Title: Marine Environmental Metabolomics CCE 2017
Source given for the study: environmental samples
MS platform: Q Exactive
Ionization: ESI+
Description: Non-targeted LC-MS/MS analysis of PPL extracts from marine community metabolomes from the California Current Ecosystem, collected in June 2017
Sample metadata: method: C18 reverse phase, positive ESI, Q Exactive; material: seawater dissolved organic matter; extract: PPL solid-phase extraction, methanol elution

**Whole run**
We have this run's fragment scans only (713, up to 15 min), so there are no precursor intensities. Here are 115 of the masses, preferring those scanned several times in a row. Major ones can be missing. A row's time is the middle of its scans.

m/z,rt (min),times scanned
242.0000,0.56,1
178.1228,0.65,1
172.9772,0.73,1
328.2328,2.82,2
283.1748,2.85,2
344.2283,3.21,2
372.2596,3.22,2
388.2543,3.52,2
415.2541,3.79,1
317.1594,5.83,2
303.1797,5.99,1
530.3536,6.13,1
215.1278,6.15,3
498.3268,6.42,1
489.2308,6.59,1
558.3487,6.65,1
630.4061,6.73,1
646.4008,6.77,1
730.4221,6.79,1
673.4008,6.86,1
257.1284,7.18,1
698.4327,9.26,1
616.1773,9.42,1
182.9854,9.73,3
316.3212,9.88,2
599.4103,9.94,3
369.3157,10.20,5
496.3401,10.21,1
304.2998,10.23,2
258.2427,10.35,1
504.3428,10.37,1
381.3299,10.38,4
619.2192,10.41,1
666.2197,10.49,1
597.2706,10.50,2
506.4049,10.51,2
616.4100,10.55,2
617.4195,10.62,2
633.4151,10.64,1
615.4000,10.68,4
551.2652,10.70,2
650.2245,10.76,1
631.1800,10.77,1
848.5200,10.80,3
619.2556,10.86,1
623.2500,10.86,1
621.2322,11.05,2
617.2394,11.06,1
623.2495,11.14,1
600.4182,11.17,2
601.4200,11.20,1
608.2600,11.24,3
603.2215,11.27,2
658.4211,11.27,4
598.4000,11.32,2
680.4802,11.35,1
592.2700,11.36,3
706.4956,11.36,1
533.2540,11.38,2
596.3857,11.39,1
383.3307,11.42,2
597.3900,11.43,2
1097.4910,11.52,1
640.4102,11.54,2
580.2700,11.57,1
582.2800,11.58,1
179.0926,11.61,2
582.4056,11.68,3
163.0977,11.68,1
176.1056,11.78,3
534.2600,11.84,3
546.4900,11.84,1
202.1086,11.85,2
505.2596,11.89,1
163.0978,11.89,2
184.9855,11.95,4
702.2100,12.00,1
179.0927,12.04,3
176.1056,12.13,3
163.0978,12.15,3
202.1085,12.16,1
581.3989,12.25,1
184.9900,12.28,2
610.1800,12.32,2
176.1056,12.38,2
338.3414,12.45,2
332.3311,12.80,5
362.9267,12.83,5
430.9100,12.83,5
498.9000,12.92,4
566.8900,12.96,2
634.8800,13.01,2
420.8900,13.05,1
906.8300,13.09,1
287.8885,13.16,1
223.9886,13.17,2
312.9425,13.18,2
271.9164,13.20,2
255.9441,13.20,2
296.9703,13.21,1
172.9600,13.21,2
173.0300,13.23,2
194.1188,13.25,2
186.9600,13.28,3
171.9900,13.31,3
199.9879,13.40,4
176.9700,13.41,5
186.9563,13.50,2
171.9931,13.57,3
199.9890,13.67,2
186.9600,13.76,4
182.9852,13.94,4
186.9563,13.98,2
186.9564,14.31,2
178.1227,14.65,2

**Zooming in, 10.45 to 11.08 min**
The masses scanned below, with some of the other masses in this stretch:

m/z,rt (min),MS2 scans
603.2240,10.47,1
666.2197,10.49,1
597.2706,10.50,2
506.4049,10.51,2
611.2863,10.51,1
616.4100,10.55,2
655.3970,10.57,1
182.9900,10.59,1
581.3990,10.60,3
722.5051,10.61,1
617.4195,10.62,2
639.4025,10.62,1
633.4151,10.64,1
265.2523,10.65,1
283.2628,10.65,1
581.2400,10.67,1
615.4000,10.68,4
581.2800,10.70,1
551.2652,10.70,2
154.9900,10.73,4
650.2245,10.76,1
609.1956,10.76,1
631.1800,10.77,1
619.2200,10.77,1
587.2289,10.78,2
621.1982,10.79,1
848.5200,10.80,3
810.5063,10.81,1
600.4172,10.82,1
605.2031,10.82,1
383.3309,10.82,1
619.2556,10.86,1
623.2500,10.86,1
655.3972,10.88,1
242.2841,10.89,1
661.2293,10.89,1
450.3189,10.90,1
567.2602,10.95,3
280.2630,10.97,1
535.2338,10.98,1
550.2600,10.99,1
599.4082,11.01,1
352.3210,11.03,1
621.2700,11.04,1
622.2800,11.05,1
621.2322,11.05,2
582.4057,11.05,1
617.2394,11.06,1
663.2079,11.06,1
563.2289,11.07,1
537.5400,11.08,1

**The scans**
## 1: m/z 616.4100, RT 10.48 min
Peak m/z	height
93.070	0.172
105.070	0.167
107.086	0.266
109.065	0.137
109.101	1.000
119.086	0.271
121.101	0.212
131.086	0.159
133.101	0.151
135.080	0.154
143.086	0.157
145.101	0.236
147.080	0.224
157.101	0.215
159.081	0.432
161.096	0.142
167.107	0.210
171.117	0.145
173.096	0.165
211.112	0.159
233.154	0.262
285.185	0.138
Low-mass fragments fit 171.117 C13H15+, 157.101 C12H13+, 145.101 C11H13+, 143.086 C11H11+, 133.101 C10H13+, 131.086 C10H11+, 121.101 C9H13+, 119.086 C9H11+, 109.101 C8H13+, 107.086 C8H11+, 105.070 C8H9+, 93.070 C7H9+.

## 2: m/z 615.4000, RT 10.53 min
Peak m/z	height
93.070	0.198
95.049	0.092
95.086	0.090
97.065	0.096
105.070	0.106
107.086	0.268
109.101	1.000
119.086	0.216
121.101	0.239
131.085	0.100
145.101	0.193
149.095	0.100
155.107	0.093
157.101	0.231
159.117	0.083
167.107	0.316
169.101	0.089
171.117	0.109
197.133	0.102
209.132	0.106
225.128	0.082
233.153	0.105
Low-mass fragments fit 171.117 C13H15+, 169.101 C13H13+, 159.117 C12H15+, 157.101 C12H13+, 155.107 C9H15O2+, 145.101 C11H13+, 131.085 C10H11+, 121.101 C9H13+, 119.086 C9H11+, 109.101 C8H13+, 107.086 C8H11+, 105.070 C8H9+, 95.086 C7H11+, 93.070 C7H9+. Tentative formulas, best first: C35H55N2O7+ 0.20; C31H61NaO8P+ 0.09.

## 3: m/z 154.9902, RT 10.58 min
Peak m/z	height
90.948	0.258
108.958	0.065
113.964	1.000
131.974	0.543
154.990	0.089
Likely inorganic or metal-containing ion. Estimated probability 0.80.

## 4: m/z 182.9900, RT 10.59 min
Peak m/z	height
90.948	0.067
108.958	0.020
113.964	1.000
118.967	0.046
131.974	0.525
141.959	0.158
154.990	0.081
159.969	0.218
Likely inorganic or metal-containing ion. Estimated probability 0.80.

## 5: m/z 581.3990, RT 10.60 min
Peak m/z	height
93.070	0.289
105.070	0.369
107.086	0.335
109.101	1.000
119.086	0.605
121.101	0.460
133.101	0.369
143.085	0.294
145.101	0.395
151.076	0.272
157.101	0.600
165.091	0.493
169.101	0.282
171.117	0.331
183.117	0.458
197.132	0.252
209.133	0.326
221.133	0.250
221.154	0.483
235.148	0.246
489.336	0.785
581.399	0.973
C40H53O3+; most likely C40H52O3 as [M+H]+. No structure assigned. Estimated probability 0.80.
Peak formulas, by exact mass:
581.399 precursor
489.336 C33H45O3+ (C7H8 lost)
235.148 C18H19+
221.154 C14H21O2+
221.133 C17H17+
209.133 C16H17+
197.132 C15H17+
183.117 C14H15+
171.117 C13H15+
169.101 C13H13+
165.091 C10H13O2+
157.101 C12H13+
151.076 C9H11O2+
145.101 C11H13+
143.085 C11H11+
133.101 C10H13+
121.101 C9H13+
119.086 C9H11+
109.101 C8H13+
107.086 C8H11+
105.070 C8H9+
93.070 C7H9+

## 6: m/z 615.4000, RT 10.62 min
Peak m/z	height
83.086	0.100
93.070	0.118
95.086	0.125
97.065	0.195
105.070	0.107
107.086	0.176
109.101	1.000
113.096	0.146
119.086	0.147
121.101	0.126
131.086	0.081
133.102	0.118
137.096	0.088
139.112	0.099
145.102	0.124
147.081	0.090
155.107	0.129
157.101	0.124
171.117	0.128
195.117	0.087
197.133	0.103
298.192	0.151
Low-mass fragments fit 171.117 C13H15+, 157.101 C12H13+, 155.107 C9H15O2+, 145.102 C11H13+, 139.112 C9H15O+, 137.096 C9H13O+, 133.102 C10H13+, 131.086 C10H11+, 121.101 C9H13+, 119.086 C9H11+, 113.096 C7H13O+, 109.101 C8H13+, 107.086 C8H11+, 105.070 C8H9+, 97.065 C6H9O+, 95.086 C7H11+, 93.070 C7H9+, 83.086 C6H11+. Tentative formulas, best first: C35H55N2O7+ 0.19; C31H61NaO8P+ 0.09.

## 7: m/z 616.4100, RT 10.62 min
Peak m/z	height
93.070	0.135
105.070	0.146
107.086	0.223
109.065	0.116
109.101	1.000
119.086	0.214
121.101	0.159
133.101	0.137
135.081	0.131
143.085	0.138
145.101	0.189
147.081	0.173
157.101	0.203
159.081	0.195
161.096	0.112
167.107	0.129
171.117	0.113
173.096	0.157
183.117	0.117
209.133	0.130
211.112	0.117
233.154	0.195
Low-mass fragments fit 171.117 C13H15+, 157.101 C12H13+, 145.101 C11H13+, 143.085 C11H11+, 135.081 C9H11O+, 133.101 C10H13+, 121.101 C9H13+, 119.086 C9H11+, 109.101 C8H13+, 109.065 C7H9O+, 107.086 C8H11+, 105.070 C8H9+, 93.070 C7H9+.

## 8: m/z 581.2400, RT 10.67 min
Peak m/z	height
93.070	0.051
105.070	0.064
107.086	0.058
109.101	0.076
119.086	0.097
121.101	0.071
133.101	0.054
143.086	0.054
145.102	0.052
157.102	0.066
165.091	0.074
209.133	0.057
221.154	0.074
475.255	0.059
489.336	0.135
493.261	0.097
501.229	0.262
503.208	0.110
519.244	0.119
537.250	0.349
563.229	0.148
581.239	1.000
Mass differences fit H2O to 563.229, CO2 to 537.250. Low-mass fragments fit 157.102 C12H13+, 145.102 C11H13+, 143.086 C11H11+, 133.101 C10H13+, 121.101 C9H13+, 119.086 C9H11+, 109.101 C8H13+, 107.086 C8H11+, 105.070 C8H9+, 93.070 C7H9+.

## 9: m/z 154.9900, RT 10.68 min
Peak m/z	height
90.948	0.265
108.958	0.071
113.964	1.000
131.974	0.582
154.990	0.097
Likely inorganic or metal-containing ion. Estimated probability 0.80.

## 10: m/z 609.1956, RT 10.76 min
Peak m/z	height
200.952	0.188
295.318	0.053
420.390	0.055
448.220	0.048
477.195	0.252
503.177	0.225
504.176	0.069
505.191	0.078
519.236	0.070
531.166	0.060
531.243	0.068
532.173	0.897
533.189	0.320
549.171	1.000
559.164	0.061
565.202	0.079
Tentative formulas, best first: C25H38O15P+ 0.22.

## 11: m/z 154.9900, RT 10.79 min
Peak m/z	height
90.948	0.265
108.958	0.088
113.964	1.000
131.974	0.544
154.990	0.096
Likely inorganic or metal-containing ion. Estimated probability 0.80.

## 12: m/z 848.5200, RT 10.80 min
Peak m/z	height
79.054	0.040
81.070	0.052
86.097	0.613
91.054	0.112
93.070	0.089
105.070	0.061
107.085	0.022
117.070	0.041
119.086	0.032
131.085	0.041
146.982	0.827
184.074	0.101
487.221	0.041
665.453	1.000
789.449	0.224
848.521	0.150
C48H76NNaO8P+; most likely C48H76NO8P as [M+Na]+. No structure assigned. Estimated probability 0.95. Likely class: Glycerophospholipids.
Peak formulas, by exact mass:
848.521 precursor
789.449 C45H67NaO8P+ (C3H9N lost)
487.221 C25H37NaO6P+
146.982 C2H5NaO4P+
131.085 C10H11+
117.070 C9H9+
105.070 C8H9+
93.070 C7H9+
91.054 C7H7+
86.097 C5H12N+
81.070 C6H9+

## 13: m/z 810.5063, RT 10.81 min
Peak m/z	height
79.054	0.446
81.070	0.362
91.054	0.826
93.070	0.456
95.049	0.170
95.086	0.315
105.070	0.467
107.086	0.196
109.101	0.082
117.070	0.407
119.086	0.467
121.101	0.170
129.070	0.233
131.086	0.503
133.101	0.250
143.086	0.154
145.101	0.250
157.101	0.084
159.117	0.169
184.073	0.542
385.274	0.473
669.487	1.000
The ion is C47H73NO8P+. Estimated probability 0.97. Likely class: Glycerophospholipids.
Peak formulas, by exact mass:
385.274 C25H37O3+
184.073 C5H15NO4P+
159.117 C12H15+
157.101 C12H13+
145.101 C11H13+
143.086 C11H11+
133.101 C10H13+
131.086 C10H11+
129.070 C10H9+
121.101 C9H13+
119.086 C9H11+
117.070 C9H9+
109.101 C8H13+
107.086 C8H11+
105.070 C8H9+
95.086 C7H11+
95.049 C6H7O+
93.070 C7H9+
91.054 C7H7+
81.070 C6H9+
79.054 C6H7+

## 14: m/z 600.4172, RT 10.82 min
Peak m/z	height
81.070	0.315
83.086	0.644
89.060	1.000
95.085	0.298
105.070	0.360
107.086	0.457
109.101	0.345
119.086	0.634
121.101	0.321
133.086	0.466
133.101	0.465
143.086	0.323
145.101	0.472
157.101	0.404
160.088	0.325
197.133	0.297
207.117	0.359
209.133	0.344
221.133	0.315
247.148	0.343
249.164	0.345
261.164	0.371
Low-mass fragments fit 157.101 C12H13+, 145.101 C11H13+, 143.086 C11H11+, 133.101 C10H13+, 133.086 C6H13O3+, 121.101 C9H13+, 119.086 C9H11+, 109.101 C8H13+, 107.086 C8H11+, 105.070 C8H9+, 95.085 C7H11+, 89.060 C4H9O2+, 83.086 C6H11+, 81.070 C6H9+.

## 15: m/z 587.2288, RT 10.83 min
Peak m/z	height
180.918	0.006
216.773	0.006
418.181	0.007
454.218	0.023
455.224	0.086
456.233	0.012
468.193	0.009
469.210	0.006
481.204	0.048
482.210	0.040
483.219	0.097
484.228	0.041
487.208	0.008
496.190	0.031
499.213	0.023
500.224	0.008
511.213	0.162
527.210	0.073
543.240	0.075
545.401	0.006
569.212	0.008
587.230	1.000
C35H31N4O5+; most likely C35H30N4O5 as [M+H]+. No structure assigned. Estimated probability 0.74. Likely class: Tetrapyrroles and derivatives.
Peak formulas, by exact mass:
587.230 precursor
543.240 C34H31N4O3+ (CO2 lost)
527.210 C33H27N4O3+ (C2H4O2 lost)
511.213 C33H27N4O2+ (C2H4O3 lost)
500.224 C34H30NO3+ (CHN3O2 lost)
499.213 C32H27N4O2+ (C3H4O3 lost)
496.190 C34H26NO3+ (CH5N3O2 lost)
484.228 C34H30NO2+ (CHN3O3 lost)
468.193 C28H26N3O4+ (C7H5NO lost)
456.233 C33H30NO+ (C2HN3O4 lost)
454.218 C33H28NO+ (C2H3N3O4 lost)
418.181 C29H24NO2+ (C6H7N3O3 lost)

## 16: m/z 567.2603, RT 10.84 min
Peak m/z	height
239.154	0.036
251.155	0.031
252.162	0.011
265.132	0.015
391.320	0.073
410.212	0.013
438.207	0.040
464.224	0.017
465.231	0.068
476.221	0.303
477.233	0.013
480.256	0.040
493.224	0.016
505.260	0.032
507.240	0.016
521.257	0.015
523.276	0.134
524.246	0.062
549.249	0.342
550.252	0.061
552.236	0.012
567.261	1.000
C33H35N4O5+; most likely C33H34N4O5 as [M+H]+. No structure assigned. Estimated probability 0.86. Likely class: Tetrapyrroles and derivatives.
Peak formulas, by exact mass:
567.261 precursor
549.249 C33H33N4O4+ (H2O lost)
521.257 C32H33N4O3+ (CH2O2 lost)
507.240 C31H31N4O3+ (C2H4O2 lost)
505.260 C32H33N4O2+ (CH2O3 lost)
493.224 C30H29N4O3+ (C3H6O2 lost)
480.256 C32H34NO3+ (CHN3O2 lost)
476.221 C32H30NO3+ (CH5N3O2 lost)
464.224 C31H30NO3+ (C2H5N3O2 lost)
438.207 C29H28NO3+ (C4H7N3O2 lost)
251.155 C17H19N2+
239.154 C16H19N2+

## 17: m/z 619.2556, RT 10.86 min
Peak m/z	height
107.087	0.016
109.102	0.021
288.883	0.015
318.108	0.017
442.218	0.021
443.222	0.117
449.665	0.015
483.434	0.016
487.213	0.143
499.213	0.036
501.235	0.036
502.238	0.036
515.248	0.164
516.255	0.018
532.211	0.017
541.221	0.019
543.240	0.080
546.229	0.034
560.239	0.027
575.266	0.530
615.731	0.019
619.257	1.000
Mass differences fit CO2 to 575.266, C5H8O4 to 487.213, C6H8O6 to 443.222.

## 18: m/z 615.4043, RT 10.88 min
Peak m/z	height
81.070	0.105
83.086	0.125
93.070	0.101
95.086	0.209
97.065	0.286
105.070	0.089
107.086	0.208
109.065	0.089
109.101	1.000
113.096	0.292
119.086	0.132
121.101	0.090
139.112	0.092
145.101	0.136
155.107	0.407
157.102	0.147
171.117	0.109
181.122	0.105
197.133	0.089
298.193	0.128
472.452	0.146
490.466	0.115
C40H55O5+; most likely C40H54O5 as [M+H]+. No structure assigned. Estimated probability 0.78.
Peak formulas, by exact mass:
298.193 C20H26O2+•
197.133 C15H17+
181.122 C11H17O2+
171.117 C13H15+
157.102 C12H13+
155.107 C9H15O2+
145.101 C11H13+
139.112 C9H15O+
121.101 C9H13+
119.086 C9H11+
113.096 C7H13O+
109.101 C8H13+
109.065 C7H9O+
107.086 C8H11+
105.070 C8H9+
97.065 C6H9O+
95.086 C7H11+
93.070 C7H9+
83.086 C6H11+
81.070 C6H9+

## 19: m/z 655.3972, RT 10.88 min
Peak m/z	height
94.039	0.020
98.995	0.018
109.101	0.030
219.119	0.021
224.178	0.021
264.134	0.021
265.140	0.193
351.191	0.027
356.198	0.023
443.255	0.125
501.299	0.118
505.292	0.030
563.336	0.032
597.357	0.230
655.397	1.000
C40H56NaO6+; most likely C40H56O6 as [M+Na]+. No structure assigned. Estimated probability 0.93. Likely class: Prenol lipids.
Peak formulas, by exact mass:
655.397 precursor
505.292 C30H42NaO5+ (C10H14O lost)
443.255 C28H36NaO3+
265.140 C13H22NaO4+
109.101 C8H13+

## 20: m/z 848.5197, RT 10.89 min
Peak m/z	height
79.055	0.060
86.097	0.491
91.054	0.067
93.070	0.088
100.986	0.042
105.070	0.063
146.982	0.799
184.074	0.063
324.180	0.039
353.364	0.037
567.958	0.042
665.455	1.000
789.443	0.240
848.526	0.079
C48H76NNaO8P+; most likely C48H76NO8P as [M+Na]+. No structure assigned. Estimated probability 0.93. Likely class: Glycerophospholipids.
Peak formulas, by exact mass:
848.526 precursor
146.982 C2H5NaO4P+
105.070 C8H9+
93.070 C7H9+
91.054 C7H7+
86.097 C5H12N+
79.055 C6H7+

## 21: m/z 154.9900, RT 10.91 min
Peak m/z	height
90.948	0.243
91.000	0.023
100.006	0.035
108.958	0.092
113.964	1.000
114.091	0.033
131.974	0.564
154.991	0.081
Likely inorganic or metal-containing ion. Estimated probability 0.80.

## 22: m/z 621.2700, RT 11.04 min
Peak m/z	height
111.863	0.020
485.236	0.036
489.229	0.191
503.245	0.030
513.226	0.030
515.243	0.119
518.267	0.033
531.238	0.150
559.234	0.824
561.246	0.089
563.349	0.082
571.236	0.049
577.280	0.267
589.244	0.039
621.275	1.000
Mass differences fit CO2 to 577.280, C5H8O4 to 489.229. Tentative formulas, best first: C35H41O10+ 0.51. If right, neutral C35H40O10, [M+H]+. Assuming C35H41O10+: peaks explained: 589.244 C34H37O9+, 577.280 C34H41O8+, 571.236 C34H35O8+, 561.246 C33H37O8+, 559.234 C33H35O8+, 531.238 C32H35O7+, 515.243 C32H35O6+, 489.229 C30H33O6+.

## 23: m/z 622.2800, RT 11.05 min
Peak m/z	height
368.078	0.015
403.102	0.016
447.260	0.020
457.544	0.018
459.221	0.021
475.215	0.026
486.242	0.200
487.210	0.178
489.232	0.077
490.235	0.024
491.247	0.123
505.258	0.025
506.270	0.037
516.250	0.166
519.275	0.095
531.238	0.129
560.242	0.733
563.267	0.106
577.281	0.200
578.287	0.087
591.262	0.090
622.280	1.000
Tentative formulas, best first: C38H40NO7+ 0.41.

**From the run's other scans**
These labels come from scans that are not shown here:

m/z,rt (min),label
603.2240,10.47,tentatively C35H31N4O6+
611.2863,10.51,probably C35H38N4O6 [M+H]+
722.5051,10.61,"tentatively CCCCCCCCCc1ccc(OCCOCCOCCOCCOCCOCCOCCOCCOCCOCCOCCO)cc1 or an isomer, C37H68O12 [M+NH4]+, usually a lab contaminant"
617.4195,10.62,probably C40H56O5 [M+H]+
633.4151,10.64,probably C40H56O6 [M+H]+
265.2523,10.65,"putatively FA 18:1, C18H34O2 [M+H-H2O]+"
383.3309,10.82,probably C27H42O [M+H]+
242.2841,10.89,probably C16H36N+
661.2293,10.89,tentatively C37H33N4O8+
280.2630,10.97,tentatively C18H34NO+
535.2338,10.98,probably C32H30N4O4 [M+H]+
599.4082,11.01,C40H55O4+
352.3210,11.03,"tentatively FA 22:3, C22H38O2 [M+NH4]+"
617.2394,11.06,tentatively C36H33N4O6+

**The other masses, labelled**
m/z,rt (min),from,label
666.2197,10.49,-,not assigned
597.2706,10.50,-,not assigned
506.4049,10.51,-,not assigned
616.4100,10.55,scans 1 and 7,not assigned
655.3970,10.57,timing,probably [M+Na]+ of the molecule that gives 633.4151 (C40H56O6)
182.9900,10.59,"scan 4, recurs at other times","probably an inorganic or metal-containing ion (perhaps background, or a peak's tail)"
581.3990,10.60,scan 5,probably C40H52O3 [M+H]+
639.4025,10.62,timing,probably [M+Na]+ of the molecule that gives 617.4195 (C40H56O5)
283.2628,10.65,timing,probably [M+H]+ of the molecule that gives 265.2523 (putatively FA 18:1)
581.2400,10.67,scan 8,not assigned
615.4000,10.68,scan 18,probably C40H54O5 [M+H]+
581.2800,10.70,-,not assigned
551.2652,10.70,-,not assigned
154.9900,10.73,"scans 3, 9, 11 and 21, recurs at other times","probably an inorganic or metal-containing ion (perhaps background, or a peak's tail)"
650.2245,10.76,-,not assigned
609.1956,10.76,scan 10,not assigned
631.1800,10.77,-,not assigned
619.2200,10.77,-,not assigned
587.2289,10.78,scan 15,probably C35H30N4O5 [M+H]+
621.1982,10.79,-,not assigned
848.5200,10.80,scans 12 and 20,probably C48H76NO8P [M+Na]+
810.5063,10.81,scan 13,C47H73NO8P+
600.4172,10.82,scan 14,not assigned
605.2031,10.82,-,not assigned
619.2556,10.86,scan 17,not assigned
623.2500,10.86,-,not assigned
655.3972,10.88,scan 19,probably C40H56O6 [M+Na]+
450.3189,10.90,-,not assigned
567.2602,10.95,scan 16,probably C33H34N4O5 [M+H]+
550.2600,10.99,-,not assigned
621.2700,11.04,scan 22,not assigned
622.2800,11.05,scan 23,not assigned
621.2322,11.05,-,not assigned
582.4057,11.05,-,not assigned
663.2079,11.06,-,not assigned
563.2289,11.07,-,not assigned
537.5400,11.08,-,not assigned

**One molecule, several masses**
- At 10.62 min, 2 masses probably come from one molecule, C40H56O5: 617.4195 [M+H]+ and 639.4025 [M+Na]+.
- At 10.64 min, 2 masses probably come from one molecule, C40H56O6: 633.4151 [M+H]+ and 655.3970 [M+Na]+.
- At 10.65 min, 2 masses probably come from one molecule, putatively FA 18:1 (C18H34O2): 265.2523 [M+H-H2O]+ and 283.2628 [M+H]+.